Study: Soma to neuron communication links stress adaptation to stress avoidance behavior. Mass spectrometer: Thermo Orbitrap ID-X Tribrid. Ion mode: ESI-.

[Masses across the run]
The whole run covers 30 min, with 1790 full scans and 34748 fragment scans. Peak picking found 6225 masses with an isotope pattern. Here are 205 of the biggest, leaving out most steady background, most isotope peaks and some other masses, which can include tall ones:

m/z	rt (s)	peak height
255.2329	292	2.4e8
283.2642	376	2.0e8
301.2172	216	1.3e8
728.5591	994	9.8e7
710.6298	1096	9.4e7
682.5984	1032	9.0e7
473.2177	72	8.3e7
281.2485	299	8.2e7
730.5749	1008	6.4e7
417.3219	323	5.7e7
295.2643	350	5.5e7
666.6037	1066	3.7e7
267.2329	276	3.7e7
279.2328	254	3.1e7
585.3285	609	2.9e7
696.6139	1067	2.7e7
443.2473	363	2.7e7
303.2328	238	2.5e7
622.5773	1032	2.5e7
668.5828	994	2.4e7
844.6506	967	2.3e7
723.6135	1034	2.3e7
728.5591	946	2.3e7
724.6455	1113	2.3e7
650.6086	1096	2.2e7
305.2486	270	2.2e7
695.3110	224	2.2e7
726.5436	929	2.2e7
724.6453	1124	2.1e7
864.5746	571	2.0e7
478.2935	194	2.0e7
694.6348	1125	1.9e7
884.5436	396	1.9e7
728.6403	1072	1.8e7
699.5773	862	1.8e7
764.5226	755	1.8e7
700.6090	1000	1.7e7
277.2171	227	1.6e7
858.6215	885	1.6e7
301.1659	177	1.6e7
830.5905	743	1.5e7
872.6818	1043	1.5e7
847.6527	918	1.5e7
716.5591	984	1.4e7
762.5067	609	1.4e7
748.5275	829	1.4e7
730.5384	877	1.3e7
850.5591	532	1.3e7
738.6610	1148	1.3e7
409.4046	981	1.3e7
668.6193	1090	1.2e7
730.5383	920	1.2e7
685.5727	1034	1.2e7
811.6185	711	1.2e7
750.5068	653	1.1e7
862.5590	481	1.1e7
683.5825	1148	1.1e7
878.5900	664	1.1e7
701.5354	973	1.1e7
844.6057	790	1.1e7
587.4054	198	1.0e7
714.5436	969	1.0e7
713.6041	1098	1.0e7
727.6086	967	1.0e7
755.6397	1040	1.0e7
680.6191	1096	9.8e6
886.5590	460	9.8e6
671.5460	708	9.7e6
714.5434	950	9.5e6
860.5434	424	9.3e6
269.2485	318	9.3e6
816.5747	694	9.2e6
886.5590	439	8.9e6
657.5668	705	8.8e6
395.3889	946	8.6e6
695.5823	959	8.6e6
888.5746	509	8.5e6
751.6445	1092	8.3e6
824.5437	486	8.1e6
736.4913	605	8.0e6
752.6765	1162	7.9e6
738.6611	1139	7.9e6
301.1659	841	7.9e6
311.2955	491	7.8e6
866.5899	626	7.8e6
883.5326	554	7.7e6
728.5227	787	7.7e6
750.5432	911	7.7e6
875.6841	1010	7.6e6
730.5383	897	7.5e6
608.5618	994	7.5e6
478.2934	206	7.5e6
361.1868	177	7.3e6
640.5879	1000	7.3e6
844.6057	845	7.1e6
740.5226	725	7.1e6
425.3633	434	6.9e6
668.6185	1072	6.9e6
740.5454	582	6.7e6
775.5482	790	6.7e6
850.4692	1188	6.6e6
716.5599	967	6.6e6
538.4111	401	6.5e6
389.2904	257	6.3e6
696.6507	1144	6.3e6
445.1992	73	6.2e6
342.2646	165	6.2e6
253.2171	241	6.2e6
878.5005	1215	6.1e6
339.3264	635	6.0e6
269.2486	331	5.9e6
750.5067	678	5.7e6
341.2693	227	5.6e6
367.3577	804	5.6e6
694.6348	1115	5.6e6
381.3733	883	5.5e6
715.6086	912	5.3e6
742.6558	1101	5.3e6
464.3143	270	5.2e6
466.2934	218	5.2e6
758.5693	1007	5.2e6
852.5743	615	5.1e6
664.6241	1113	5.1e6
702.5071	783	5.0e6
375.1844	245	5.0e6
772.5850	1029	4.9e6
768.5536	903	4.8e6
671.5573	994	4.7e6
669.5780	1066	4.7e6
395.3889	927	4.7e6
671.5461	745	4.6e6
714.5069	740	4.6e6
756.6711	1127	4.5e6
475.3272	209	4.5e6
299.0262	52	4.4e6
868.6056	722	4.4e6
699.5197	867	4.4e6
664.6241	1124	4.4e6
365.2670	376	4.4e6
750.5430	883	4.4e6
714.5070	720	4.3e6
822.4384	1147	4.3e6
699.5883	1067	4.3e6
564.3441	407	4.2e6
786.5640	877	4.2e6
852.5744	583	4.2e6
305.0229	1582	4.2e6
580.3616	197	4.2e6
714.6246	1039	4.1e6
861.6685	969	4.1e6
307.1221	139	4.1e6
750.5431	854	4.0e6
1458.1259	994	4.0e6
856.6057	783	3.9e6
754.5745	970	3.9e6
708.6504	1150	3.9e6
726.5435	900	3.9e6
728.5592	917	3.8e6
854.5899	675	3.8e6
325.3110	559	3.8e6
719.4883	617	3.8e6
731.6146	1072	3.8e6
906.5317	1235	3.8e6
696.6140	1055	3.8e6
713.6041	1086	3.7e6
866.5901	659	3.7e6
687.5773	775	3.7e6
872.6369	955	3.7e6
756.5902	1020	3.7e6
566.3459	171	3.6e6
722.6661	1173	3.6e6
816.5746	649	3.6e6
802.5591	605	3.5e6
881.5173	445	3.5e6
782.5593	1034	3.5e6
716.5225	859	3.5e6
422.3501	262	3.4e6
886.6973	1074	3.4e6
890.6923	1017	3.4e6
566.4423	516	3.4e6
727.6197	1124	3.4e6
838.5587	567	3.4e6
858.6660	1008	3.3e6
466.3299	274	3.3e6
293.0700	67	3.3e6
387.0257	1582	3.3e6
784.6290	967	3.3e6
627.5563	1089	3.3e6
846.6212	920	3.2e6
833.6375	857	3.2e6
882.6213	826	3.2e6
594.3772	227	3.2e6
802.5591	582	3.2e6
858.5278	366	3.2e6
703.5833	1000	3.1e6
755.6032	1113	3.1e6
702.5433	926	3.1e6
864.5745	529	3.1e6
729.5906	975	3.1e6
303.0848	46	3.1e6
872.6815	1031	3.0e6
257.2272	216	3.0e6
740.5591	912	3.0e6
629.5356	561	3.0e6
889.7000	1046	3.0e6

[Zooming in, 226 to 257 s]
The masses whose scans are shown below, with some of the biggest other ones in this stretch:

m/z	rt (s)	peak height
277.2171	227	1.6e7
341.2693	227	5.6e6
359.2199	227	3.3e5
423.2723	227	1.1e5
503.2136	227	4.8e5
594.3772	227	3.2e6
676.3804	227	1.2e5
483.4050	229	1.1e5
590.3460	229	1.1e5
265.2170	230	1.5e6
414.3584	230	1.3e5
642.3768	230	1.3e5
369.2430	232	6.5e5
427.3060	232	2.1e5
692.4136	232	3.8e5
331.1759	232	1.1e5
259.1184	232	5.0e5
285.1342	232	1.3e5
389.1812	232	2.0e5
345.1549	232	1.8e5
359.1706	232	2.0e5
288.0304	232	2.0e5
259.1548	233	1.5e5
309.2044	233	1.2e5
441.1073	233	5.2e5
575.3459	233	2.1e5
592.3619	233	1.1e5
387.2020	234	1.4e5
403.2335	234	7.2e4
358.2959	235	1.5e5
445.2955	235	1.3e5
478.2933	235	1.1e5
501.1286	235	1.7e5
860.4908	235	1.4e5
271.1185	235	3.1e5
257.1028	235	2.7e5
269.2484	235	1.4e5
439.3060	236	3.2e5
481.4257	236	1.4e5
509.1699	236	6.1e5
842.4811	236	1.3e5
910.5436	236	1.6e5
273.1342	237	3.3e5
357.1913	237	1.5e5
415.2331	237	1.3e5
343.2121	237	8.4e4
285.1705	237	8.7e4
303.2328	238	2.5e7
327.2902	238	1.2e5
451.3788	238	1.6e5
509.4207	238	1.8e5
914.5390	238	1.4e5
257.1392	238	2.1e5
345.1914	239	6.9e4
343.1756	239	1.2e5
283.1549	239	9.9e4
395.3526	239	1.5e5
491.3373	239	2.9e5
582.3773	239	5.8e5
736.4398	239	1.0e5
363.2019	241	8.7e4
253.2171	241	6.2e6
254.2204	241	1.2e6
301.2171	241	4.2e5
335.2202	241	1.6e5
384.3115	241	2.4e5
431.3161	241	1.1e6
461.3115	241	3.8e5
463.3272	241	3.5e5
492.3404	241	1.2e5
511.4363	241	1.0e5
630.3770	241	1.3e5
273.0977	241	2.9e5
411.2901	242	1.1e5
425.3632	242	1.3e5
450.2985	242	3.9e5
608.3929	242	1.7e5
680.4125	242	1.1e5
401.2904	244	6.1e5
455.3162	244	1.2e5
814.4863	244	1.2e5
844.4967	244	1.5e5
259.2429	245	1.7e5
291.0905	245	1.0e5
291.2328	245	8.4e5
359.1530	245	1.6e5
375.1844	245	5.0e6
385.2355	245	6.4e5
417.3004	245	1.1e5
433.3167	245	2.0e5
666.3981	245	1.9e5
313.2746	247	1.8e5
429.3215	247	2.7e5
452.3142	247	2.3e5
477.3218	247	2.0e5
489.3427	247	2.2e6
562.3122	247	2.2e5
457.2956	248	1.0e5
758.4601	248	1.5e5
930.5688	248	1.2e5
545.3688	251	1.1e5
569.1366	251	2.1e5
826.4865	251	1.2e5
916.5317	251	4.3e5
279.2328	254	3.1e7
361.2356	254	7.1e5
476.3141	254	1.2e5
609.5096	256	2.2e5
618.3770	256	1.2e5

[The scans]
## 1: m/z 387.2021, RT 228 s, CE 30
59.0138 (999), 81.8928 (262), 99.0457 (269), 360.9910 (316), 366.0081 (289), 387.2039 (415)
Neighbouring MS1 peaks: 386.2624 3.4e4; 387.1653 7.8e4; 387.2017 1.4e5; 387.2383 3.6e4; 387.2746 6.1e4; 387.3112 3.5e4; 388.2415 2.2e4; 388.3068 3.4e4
Tentative composition C19H31O8-. Estimated probability 0.84. The spectrum may be mixed.
Peak assignments:
- 387.2039 C19H31O8- (precursor)
- 99.0457 C5H7O2-
- 59.0138 C2H3O2-

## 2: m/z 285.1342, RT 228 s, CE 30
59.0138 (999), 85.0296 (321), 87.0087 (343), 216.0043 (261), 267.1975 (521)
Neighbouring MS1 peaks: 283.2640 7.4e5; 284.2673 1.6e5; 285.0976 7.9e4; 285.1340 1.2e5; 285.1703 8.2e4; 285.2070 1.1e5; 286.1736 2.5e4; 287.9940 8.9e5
Tentative composition C14H21O6-. Estimated probability 0.83. The spectrum may be mixed.
Peak assignments:
- 87.0087 C3H3O3-
- 85.0296 C4H5O2-
- 59.0138 C2H3O2-

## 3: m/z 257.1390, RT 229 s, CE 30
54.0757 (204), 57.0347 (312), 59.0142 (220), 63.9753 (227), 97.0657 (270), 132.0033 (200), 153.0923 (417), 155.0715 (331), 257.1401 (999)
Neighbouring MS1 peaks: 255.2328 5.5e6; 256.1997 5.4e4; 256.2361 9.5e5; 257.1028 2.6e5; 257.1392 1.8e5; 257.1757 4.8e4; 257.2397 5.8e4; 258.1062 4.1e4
Tentative composition C13H21O5-. Estimated probability 0.87. The spectrum may be mixed.
Peak assignments:
- 257.1401 C13H21O5- (precursor)
- 155.0715 C8H11O3-
- 153.0923 C9H13O2-
- 97.0657 C6H9O-
- 59.0142 C2H3O2-
- 57.0347 C3H5O-
Chance of each structure for C13H22O5 [M-H]-:
- 7-methyl-4-oxo-6-propan-2-yloxycarbonyloctanoic acid, CC(C)OC(=O)C(CC(=O)CCC(=O)O)C(C)C: 0.05
- CC(C)C1CCC2(C(=O)O)OC1C(C(C)(C)O)O2 (in silico): 0.04
- propyl 6-(2-methyl-1,3-dioxolan-2-yl)-3-oxohexanoate, CCCOC(=O)CC(=O)CCCC1(C)OCCO1: 0.04
- something else: 0.87

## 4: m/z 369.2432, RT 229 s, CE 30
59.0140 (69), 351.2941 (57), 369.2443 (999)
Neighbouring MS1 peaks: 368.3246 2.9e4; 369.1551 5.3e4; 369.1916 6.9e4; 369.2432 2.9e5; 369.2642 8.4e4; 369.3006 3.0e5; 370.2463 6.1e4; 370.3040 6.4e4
Tentative composition C24H33O3-. This scan alone may not settle the call. Estimated probability 0.71. The spectrum may be mixed.
Peak assignments:
- 369.2443 C24H33O3- (precursor)
- 59.0140 C2H3O2-
Chance of each structure for C24H34O3 [M-H]-:
- CC(=O)OC1CCC2(C)C(=CCC3C2CCC2(C)C(C(C)=O)=C(C)CC32)C1: 0.11
- CC(=O)OC1CCC2(C)C(=C(C)CC3C4CC=C(C(C)=O)C4(C)CCC32)C1: 0.03
- something else: 0.86

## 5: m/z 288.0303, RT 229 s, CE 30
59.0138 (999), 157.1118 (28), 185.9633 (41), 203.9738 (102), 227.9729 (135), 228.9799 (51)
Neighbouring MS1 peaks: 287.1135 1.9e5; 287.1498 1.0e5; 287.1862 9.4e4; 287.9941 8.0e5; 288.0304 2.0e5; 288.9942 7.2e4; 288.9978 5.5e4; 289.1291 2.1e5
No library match. Ranked ion formulas (unconfirmed): C11H12Cl2N3O2-, score 0.14. The spectrum may be mixed.

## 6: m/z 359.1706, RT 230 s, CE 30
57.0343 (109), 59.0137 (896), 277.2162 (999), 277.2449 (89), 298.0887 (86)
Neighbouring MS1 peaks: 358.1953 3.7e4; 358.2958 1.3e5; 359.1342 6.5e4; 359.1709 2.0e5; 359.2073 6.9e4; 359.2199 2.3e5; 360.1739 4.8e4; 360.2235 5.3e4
The ion is C17H27O8-. This scan alone may not settle the call. Estimated probability 0.92. The spectrum may be mixed.
Peak assignments:
- 59.0137 C2H3O2-
- 57.0343 C3H5O-

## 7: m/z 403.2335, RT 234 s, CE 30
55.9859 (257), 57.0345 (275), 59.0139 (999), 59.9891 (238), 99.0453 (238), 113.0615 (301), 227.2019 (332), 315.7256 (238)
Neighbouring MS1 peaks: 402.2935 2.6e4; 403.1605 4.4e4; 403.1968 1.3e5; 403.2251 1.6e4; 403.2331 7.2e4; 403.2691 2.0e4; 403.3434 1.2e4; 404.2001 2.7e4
The ion is C20H35O8-. Estimated probability 0.99.
Peak assignments:
- 227.2019 C14H27O2-
- 113.0615 C6H9O2-
- 99.0453 C5H7O2-
- 59.0139 C2H3O2-
- 57.0345 C3H5O-

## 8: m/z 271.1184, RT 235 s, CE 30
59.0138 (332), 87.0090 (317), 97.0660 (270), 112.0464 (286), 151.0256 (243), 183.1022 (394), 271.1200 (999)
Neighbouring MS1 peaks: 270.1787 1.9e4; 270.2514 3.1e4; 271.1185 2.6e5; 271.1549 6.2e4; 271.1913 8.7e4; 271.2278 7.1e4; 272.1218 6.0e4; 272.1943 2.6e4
The ion is C13H19O6-. Estimated probability 0.98.
Peak assignments:
- 271.1200 C13H19O6- (precursor)
- 183.1022 C10H15O3-
- 151.0256 C4H7O6-
- 97.0660 C6H9O-
- 87.0090 C3H3O3-
- 59.0138 C2H3O2-

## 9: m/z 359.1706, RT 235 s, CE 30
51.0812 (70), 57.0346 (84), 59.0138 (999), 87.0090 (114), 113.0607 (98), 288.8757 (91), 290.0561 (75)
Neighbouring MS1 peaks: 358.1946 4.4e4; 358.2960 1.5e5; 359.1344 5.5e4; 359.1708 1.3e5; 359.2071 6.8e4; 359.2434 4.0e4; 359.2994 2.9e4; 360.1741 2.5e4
The ion is C17H27O8-. Estimated probability 0.99.
Peak assignments:
- 113.0607 C6H9O2-
- 87.0090 C3H3O3-
- 59.0138 C2H3O2-
- 57.0346 C3H5O-

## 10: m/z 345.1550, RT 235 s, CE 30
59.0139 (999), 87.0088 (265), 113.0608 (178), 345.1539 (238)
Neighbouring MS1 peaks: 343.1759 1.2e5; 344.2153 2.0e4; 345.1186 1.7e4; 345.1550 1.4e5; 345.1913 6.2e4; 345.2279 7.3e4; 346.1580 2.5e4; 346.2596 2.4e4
The ion is C16H25O8-. Estimated probability 0.97.
Peak assignments:
- 345.1539 C16H25O8- (precursor)
- 113.0608 C6H9O2-
- 87.0088 C3H3O3-
- 59.0139 C2H3O2-

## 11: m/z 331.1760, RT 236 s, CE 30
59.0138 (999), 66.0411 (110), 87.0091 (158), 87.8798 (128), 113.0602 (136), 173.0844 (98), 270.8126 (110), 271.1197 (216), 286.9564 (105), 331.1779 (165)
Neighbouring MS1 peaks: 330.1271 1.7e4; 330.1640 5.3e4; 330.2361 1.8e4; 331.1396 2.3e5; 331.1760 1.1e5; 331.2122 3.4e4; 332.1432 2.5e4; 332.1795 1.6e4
The ion is C16H27O7-. Estimated probability 0.98.
Peak assignments:
- 331.1779 C16H27O7- (precursor)
- 113.0602 C6H9O2-
- 87.0091 C3H3O3-
- 59.0138 C2H3O2-

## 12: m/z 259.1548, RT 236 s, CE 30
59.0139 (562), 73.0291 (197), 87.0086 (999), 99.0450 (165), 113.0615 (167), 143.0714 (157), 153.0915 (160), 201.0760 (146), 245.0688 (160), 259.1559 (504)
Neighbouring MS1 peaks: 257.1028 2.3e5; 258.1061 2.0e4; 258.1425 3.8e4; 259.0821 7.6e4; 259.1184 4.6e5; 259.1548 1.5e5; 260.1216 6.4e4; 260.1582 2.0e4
The ion is C13H23O5-. Estimated probability 0.99.
Peak assignments:
- 259.1559 C13H23O5- (precursor)
- 201.0760 C9H13O5-
- 153.0915 C9H13O2-
- 143.0714 C7H11O3-
- 113.0615 C6H9O2-
- 99.0450 C5H7O2-
- 87.0086 C3H3O3-
- 73.0291 C3H5O2-
- 59.0139 C2H3O2-

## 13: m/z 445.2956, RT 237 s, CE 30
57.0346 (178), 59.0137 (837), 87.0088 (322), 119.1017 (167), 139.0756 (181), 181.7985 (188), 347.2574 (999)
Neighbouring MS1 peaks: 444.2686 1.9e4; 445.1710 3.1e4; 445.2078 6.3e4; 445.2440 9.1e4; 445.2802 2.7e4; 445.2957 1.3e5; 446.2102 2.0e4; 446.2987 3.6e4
Tentative composition C27H41O5-. Estimated probability 0.68. The spectrum may be mixed.
Peak assignments:
- 139.0756 C8H11O2-
- 87.0088 C3H3O3-
- 59.0137 C2H3O2-
- 57.0346 C3H5O-

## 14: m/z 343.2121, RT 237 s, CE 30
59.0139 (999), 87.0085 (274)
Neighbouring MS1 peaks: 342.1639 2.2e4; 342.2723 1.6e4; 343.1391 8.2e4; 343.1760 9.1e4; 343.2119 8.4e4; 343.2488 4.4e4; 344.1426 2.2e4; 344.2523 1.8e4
The ion is C18H31O6-. Estimated probability 0.98.
Peak assignments:
- 87.0085 C3H3O3-
- 59.0139 C2H3O2-

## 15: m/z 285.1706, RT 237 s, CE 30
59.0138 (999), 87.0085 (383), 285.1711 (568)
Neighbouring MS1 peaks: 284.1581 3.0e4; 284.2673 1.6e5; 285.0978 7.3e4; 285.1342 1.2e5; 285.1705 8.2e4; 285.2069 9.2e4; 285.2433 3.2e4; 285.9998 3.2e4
The ion is C15H25O5-. Estimated probability 0.93.
Peak assignments:
- 285.1711 C15H25O5- (precursor)
- 87.0085 C3H3O3-
- 59.0138 C2H3O2-

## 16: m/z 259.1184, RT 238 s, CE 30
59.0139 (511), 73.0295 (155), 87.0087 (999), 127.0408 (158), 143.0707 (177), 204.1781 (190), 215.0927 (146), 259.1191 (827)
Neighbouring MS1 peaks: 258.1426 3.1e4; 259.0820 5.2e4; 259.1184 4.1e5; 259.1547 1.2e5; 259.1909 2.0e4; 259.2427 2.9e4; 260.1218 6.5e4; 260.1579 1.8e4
The ion is C12H19O6-. Estimated probability 1.00.
Peak assignments:
- 259.1191 C12H19O6- (precursor)
- 215.0927 C10H15O5-
- 143.0707 C7H11O3-
- 127.0408 C6H7O3-
- 87.0087 C3H3O3-
- 73.0295 C3H5O2-
- 59.0139 C2H3O2-

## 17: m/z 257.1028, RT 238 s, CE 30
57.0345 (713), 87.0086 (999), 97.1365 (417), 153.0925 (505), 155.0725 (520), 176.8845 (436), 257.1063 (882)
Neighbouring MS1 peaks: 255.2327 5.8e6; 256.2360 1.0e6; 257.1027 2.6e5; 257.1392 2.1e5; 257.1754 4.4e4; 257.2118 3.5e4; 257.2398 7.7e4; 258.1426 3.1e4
The ion is C12H17O6-. Estimated probability 0.98.
Peak assignments:
- 153.0925 C9H13O2-
- 87.0086 C3H3O3-
- 57.0345 C3H5O-

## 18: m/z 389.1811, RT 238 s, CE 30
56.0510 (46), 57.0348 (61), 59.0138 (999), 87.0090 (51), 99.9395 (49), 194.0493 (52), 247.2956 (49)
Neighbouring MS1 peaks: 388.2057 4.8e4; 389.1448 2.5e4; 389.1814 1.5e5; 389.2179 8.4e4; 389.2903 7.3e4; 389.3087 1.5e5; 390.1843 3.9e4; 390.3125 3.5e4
The ion is C18H29O9-. Estimated probability 0.99.
Peak assignments:
- 87.0090 C3H3O3-
- 59.0138 C2H3O2-
- 57.0348 C3H5O-

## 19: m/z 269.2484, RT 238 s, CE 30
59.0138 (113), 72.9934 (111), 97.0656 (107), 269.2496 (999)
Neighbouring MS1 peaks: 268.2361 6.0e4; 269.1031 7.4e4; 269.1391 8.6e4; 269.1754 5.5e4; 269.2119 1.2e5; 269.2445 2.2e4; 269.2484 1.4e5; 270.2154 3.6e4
The ion is C17H33O2-. Estimated probability 0.97.
Peak assignments:
- 269.2496 C17H33O2- (precursor)
- 97.0656 C6H9O-
- 59.0138 C2H3O2-

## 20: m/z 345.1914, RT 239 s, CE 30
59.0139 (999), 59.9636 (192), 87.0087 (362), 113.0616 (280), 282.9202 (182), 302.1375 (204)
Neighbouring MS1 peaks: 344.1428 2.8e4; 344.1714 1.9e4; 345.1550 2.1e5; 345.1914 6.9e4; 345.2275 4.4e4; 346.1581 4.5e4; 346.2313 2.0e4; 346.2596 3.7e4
The ion is C17H29O7-. Estimated probability 0.97.
Peak assignments:
- 302.1375 C14H22O7-•
- 113.0616 C6H9O2-
- 87.0087 C3H3O3-
- 59.0139 C2H3O2-

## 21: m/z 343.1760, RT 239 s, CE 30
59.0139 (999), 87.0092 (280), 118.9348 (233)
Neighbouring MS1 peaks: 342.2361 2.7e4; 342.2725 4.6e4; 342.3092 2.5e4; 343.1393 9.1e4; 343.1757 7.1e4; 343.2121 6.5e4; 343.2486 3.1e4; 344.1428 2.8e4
The ion is C17H27O7-. Estimated probability 0.92.
Peak assignments:
- 87.0092 C3H3O3-
- 59.0139 C2H3O2-

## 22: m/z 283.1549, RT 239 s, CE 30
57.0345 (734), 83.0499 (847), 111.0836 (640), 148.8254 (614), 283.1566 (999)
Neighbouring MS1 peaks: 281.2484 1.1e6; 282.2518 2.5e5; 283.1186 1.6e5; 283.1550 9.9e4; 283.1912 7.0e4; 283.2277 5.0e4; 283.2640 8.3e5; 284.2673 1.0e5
The ion is C15H23O5-. Estimated probability 0.95.
Peak assignments:
- 283.1566 C15H23O5- (precursor)
- 83.0499 C5H7O-
- 57.0345 C3H5O-

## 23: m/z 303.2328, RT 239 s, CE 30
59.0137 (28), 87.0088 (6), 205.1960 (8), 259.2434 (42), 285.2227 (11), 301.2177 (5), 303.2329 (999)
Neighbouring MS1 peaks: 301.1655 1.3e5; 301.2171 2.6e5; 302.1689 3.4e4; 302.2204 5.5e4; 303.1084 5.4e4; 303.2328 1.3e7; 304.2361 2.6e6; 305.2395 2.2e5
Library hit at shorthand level: FA 20:4 | C20H32O2 | [M-H]-. (fatty acid).
Peak assignments:
- 303.2329 C20H31O2- (precursor)
- 285.2227 C20H29O-
- 259.2434 C19H31-
- 205.1960 C15H25-
- 59.0137 C2H3O2-

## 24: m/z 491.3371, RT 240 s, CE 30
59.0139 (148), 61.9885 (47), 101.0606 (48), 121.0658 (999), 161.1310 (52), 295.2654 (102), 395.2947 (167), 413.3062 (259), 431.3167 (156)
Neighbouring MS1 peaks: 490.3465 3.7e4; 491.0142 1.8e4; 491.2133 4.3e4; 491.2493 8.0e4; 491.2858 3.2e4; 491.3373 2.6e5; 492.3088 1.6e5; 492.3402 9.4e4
Tentative composition C29H47O6-. Estimated probability 0.69.
Peak assignments:
- 431.3167 C27H43O4-
- 413.3062 C27H41O3-
- 395.2947 C27H39O2-
- 121.0658 C8H9O-
- 101.0606 C5H9O2-
- 59.0139 C2H3O2-

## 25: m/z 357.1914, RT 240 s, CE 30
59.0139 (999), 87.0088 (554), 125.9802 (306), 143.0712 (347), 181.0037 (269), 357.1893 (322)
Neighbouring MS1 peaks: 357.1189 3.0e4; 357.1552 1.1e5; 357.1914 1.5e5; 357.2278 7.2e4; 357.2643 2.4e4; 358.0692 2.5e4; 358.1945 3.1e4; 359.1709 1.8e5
The ion is C18H29O7-. Estimated probability 0.92.
Peak assignments:
- 357.1893 C18H29O7- (precursor)
- 143.0712 C7H11O3-
- 87.0088 C3H3O3-
- 59.0139 C2H3O2-

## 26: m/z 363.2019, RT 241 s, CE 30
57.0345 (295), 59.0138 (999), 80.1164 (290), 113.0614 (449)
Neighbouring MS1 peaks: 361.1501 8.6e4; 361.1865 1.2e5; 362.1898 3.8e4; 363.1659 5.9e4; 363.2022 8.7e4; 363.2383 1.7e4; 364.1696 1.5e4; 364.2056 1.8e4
The ion is C17H31O8-. Estimated probability 0.97.
Peak assignments:
- 113.0614 C6H9O2-
- 59.0138 C2H3O2-
- 57.0345 C3H5O-

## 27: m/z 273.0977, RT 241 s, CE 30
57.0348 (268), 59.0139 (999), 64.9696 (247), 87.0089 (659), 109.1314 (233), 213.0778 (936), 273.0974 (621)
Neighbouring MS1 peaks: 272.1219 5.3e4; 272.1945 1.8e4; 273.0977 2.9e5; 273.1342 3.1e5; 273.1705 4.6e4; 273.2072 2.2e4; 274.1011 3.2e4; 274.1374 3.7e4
The ion is C12H17O7-. Estimated probability 0.99.
Peak assignments:
- 273.0974 C12H17O7- (precursor)
- 87.0089 C3H3O3-
- 59.0139 C2H3O2-
- 57.0348 C3H5O-

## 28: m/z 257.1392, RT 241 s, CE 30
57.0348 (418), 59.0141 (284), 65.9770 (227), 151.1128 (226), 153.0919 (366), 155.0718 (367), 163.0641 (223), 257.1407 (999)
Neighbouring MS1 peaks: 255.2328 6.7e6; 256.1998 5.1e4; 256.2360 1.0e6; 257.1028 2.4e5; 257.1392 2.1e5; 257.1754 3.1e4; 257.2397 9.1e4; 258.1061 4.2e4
The ion is C13H21O5-. Estimated probability 0.99.
Peak assignments:
- 257.1407 C13H21O5- (precursor)
- 155.0718 C8H11O3-
- 153.0919 C9H13O2-
- 151.1128 C10H15O-
- 59.0141 C2H3O2-
- 57.0348 C3H5O-

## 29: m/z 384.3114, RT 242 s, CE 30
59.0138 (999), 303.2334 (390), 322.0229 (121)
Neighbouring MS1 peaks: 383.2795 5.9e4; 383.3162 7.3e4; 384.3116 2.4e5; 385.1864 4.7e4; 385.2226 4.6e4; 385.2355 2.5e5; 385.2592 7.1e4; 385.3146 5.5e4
The ion is C22H42NO4-. Estimated probability 0.96.
Peak assignments:
- 303.2334 C20H31O2-
- 59.0138 C2H3O2-

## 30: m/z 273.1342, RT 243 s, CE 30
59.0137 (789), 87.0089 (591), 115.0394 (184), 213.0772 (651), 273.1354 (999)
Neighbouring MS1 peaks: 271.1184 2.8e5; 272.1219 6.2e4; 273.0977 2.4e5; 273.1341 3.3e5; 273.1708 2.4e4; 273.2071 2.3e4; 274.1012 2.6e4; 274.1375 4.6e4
The ion is C13H21O6-. Estimated probability 0.99.
Peak assignments:
- 273.1354 C13H21O6- (precursor)
- 213.0772 C10H13O5-
- 115.0394 C5H7O3-
- 87.0089 C3H3O3-
- 59.0137 C2H3O2-

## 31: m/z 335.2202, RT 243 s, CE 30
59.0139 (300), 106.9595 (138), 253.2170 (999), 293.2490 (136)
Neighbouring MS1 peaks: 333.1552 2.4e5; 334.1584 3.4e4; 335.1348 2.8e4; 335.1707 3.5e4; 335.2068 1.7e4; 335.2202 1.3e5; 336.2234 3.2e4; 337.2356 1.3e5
The ion is C18H32NaO4-. Another ion of the same compound would help confirm this. Estimated probability 0.92.
Peak assignments:
- 253.2170 C16H29O2-
- 59.0139 C2H3O2-

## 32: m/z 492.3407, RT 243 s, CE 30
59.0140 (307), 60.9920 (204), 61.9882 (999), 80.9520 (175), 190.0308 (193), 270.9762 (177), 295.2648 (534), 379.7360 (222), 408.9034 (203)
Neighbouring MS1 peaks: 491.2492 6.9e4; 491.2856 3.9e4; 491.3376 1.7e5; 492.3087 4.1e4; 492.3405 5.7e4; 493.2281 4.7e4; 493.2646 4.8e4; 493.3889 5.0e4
Tentative composition C29H47O6-. What was isolated is the M+1 isotope of that ion. The spectrum may be mixed.

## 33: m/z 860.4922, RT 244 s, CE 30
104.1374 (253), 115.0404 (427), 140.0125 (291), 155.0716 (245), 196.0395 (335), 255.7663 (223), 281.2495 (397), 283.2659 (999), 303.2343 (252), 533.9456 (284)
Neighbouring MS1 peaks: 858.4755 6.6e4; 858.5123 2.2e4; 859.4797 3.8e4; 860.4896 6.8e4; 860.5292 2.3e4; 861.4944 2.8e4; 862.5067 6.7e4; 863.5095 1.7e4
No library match. No formula scored well.

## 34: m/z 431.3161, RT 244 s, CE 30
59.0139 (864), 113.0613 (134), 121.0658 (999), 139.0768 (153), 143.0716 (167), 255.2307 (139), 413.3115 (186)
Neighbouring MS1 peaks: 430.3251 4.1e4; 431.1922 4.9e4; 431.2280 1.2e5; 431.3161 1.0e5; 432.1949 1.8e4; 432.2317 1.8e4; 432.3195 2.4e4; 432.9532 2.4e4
The ion is C27H43O4-. Estimated probability 1.00. Likely class: Steroids and steroid derivatives.
Peak assignments:
- 143.0716 C7H11O3-
- 139.0768 C8H11O2-
- 121.0658 C8H9O-
- 113.0613 C6H9O2-
- 59.0139 C2H3O2-

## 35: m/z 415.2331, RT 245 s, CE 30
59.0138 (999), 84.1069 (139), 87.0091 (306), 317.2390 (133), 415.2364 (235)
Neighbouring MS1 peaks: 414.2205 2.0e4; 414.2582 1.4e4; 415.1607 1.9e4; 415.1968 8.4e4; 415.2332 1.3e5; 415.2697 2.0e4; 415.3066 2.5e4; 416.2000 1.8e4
The ion is C21H35O8-. Estimated probability 0.92.
Peak assignments:
- 415.2364 C21H35O8- (precursor)
- 87.0091 C3H3O3-
- 59.0138 C2H3O2-

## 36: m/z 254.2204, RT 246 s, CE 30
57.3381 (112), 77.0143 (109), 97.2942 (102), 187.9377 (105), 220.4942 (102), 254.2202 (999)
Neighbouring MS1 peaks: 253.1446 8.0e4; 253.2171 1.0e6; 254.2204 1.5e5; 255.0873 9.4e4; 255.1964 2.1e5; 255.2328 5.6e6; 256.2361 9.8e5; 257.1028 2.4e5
Tentative composition C16H29O2-. What was isolated is the M+1 isotope of that ion.

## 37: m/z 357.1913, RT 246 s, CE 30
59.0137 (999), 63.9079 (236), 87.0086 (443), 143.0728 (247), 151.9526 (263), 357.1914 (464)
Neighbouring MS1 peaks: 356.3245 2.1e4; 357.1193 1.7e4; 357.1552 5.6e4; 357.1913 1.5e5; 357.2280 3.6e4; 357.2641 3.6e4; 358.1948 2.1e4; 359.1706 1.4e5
The ion is C18H29O7-. Estimated probability 0.91.
Peak assignments:
- 357.1914 C18H29O7- (precursor)
- 87.0086 C3H3O3-
- 59.0137 C2H3O2-

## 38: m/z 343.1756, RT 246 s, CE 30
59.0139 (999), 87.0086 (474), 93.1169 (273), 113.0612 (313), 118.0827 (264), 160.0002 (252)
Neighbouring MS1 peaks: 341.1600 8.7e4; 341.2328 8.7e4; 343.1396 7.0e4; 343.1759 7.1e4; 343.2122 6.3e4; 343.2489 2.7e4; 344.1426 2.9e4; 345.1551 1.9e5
The ion is C17H27O7-. Estimated probability 0.98.
Peak assignments:
- 113.0612 C6H9O2-
- 87.0086 C3H3O3-
- 59.0139 C2H3O2-

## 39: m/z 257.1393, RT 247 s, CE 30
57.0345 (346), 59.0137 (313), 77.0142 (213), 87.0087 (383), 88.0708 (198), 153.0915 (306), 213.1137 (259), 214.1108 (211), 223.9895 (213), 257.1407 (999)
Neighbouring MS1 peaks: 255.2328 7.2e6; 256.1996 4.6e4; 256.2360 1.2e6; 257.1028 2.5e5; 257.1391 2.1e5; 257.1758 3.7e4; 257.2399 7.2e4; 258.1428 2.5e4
The ion is C13H21O5-. Estimated probability 1.00.
Peak assignments:
- 257.1407 C13H21O5- (precursor)
- 213.1137 C11H17O4-
- 153.0915 C9H13O2-
- 87.0087 C3H3O3-
- 59.0137 C2H3O2-
- 57.0345 C3H5O-

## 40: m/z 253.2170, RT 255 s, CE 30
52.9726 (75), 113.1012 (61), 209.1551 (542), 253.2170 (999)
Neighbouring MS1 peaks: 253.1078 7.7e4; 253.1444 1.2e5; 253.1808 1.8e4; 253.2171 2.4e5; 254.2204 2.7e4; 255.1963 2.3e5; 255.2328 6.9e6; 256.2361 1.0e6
Ion C16H29O2-, likely [M-H]- of C16H30O2; structure open. Estimated probability 0.73.
Peak assignments:
- 253.2170 C16H29O2- (precursor)
- 209.1551 C13H21O2-

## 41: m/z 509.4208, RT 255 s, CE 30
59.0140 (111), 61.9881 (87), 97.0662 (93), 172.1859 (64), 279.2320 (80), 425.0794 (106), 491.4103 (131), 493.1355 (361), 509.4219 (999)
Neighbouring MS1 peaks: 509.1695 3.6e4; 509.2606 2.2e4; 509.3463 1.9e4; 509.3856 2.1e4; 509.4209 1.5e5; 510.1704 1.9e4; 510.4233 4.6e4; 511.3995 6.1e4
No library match. No formula scored well. Precursor loses H2O to 491.4103.

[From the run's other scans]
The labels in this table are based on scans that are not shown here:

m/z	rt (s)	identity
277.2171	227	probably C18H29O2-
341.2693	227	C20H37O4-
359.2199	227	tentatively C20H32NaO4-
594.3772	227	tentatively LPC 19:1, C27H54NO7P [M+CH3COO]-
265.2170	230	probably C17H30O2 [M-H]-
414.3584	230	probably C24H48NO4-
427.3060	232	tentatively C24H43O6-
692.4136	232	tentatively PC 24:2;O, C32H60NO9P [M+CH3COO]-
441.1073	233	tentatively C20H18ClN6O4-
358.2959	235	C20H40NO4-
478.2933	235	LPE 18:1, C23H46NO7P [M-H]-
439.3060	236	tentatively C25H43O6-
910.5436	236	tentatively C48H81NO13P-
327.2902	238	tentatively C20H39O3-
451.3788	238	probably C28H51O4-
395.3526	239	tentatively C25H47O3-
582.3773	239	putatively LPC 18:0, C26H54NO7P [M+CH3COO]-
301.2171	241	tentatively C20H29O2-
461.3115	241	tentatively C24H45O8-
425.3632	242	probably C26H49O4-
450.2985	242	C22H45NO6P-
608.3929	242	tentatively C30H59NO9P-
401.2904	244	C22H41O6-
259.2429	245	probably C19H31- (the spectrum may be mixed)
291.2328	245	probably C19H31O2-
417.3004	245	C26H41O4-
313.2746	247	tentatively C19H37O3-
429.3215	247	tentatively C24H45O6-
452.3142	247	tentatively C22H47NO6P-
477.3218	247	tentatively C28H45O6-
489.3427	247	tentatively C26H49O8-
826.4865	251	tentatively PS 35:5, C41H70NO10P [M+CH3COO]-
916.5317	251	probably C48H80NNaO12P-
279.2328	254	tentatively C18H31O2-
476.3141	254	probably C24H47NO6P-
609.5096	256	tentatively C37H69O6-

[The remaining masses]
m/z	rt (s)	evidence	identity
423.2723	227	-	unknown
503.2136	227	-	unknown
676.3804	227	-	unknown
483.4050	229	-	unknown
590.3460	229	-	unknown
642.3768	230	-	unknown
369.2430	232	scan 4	tentatively C24H33O3- (the spectrum may be mixed)
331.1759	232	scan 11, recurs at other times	C16H27O7- (perhaps background, or a peak's tail)
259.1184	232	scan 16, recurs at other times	C12H19O6- (perhaps background, or a peak's tail)
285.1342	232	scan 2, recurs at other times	tentatively C14H21O6- (the spectrum may be mixed) (perhaps background, or a peak's tail)
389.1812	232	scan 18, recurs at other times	C18H29O9- (perhaps background, or a peak's tail)
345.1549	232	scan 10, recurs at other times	C16H25O8- (perhaps background, or a peak's tail)
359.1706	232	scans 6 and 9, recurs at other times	probably C17H27O8- (the spectrum may be mixed) (perhaps background, or a peak's tail)
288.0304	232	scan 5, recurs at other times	unknown (perhaps background, or a peak's tail)
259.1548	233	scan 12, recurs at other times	C13H23O5- (perhaps background, or a peak's tail)
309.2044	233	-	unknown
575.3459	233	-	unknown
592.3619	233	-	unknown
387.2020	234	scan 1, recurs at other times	tentatively C19H31O8- (the spectrum may be mixed) (perhaps background, or a peak's tail)
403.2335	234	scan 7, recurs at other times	C20H35O8- (perhaps background, or a peak's tail)
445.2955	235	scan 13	tentatively C27H41O5- (the spectrum may be mixed)
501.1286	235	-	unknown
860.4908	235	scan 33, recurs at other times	unknown (perhaps background, or a peak's tail)
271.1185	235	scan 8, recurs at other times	C13H19O6- (perhaps background, or a peak's tail)
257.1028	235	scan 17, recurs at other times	C12H17O6- (perhaps background, or a peak's tail)
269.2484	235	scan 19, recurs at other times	C17H33O2- (perhaps background, or a peak's tail)
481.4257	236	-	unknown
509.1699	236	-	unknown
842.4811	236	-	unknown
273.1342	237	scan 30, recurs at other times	C13H21O6- (perhaps background, or a peak's tail)
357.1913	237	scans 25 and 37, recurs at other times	C18H29O7- (perhaps background, or a peak's tail)
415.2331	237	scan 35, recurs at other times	C21H35O8- (perhaps background, or a peak's tail)
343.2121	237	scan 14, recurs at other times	C18H31O6- (perhaps background, or a peak's tail)
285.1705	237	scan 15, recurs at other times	C15H25O5- (perhaps background, or a peak's tail)
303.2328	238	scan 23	putatively FA 20:4, C20H32O2 [M-H]-
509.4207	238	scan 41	unknown
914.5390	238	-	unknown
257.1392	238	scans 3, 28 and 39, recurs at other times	tentatively C13H21O5- (the spectrum may be mixed) (perhaps background, or a peak's tail)
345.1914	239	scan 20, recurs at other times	C17H29O7- (perhaps background, or a peak's tail)
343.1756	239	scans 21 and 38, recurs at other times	C17H27O7- (perhaps background, or a peak's tail)
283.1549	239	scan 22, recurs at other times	C15H23O5- (perhaps background, or a peak's tail)
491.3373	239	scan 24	tentatively C29H47O6-
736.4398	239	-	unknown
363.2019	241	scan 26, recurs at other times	C17H31O8- (perhaps background, or a peak's tail)
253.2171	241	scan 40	probably C16H30O2 [M-H]-
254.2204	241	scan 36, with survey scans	probably an isotope peak of 253.2171
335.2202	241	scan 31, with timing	probably [M-H+CH3COONa]- of the molecule that gives 253.2171 (C16H30O2)
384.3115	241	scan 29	C22H42NO4-
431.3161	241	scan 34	C27H43O4-
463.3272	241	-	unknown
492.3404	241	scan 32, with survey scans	probably an isotope peak of 491.3373
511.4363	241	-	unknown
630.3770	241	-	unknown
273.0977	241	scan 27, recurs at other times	C12H17O7- (perhaps background, or a peak's tail)
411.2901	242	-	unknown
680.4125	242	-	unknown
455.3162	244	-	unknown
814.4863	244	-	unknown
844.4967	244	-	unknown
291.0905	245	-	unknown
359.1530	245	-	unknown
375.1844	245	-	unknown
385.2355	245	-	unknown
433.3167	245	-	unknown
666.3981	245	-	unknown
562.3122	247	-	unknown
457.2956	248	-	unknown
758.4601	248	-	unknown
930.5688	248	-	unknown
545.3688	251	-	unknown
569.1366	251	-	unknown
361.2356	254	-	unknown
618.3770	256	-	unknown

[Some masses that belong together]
- At 241 s, 2 masses probably come from one molecule, C16H30O2: 253.2171 [M-H]- and 335.2202 [M-H+CH3COONa]-.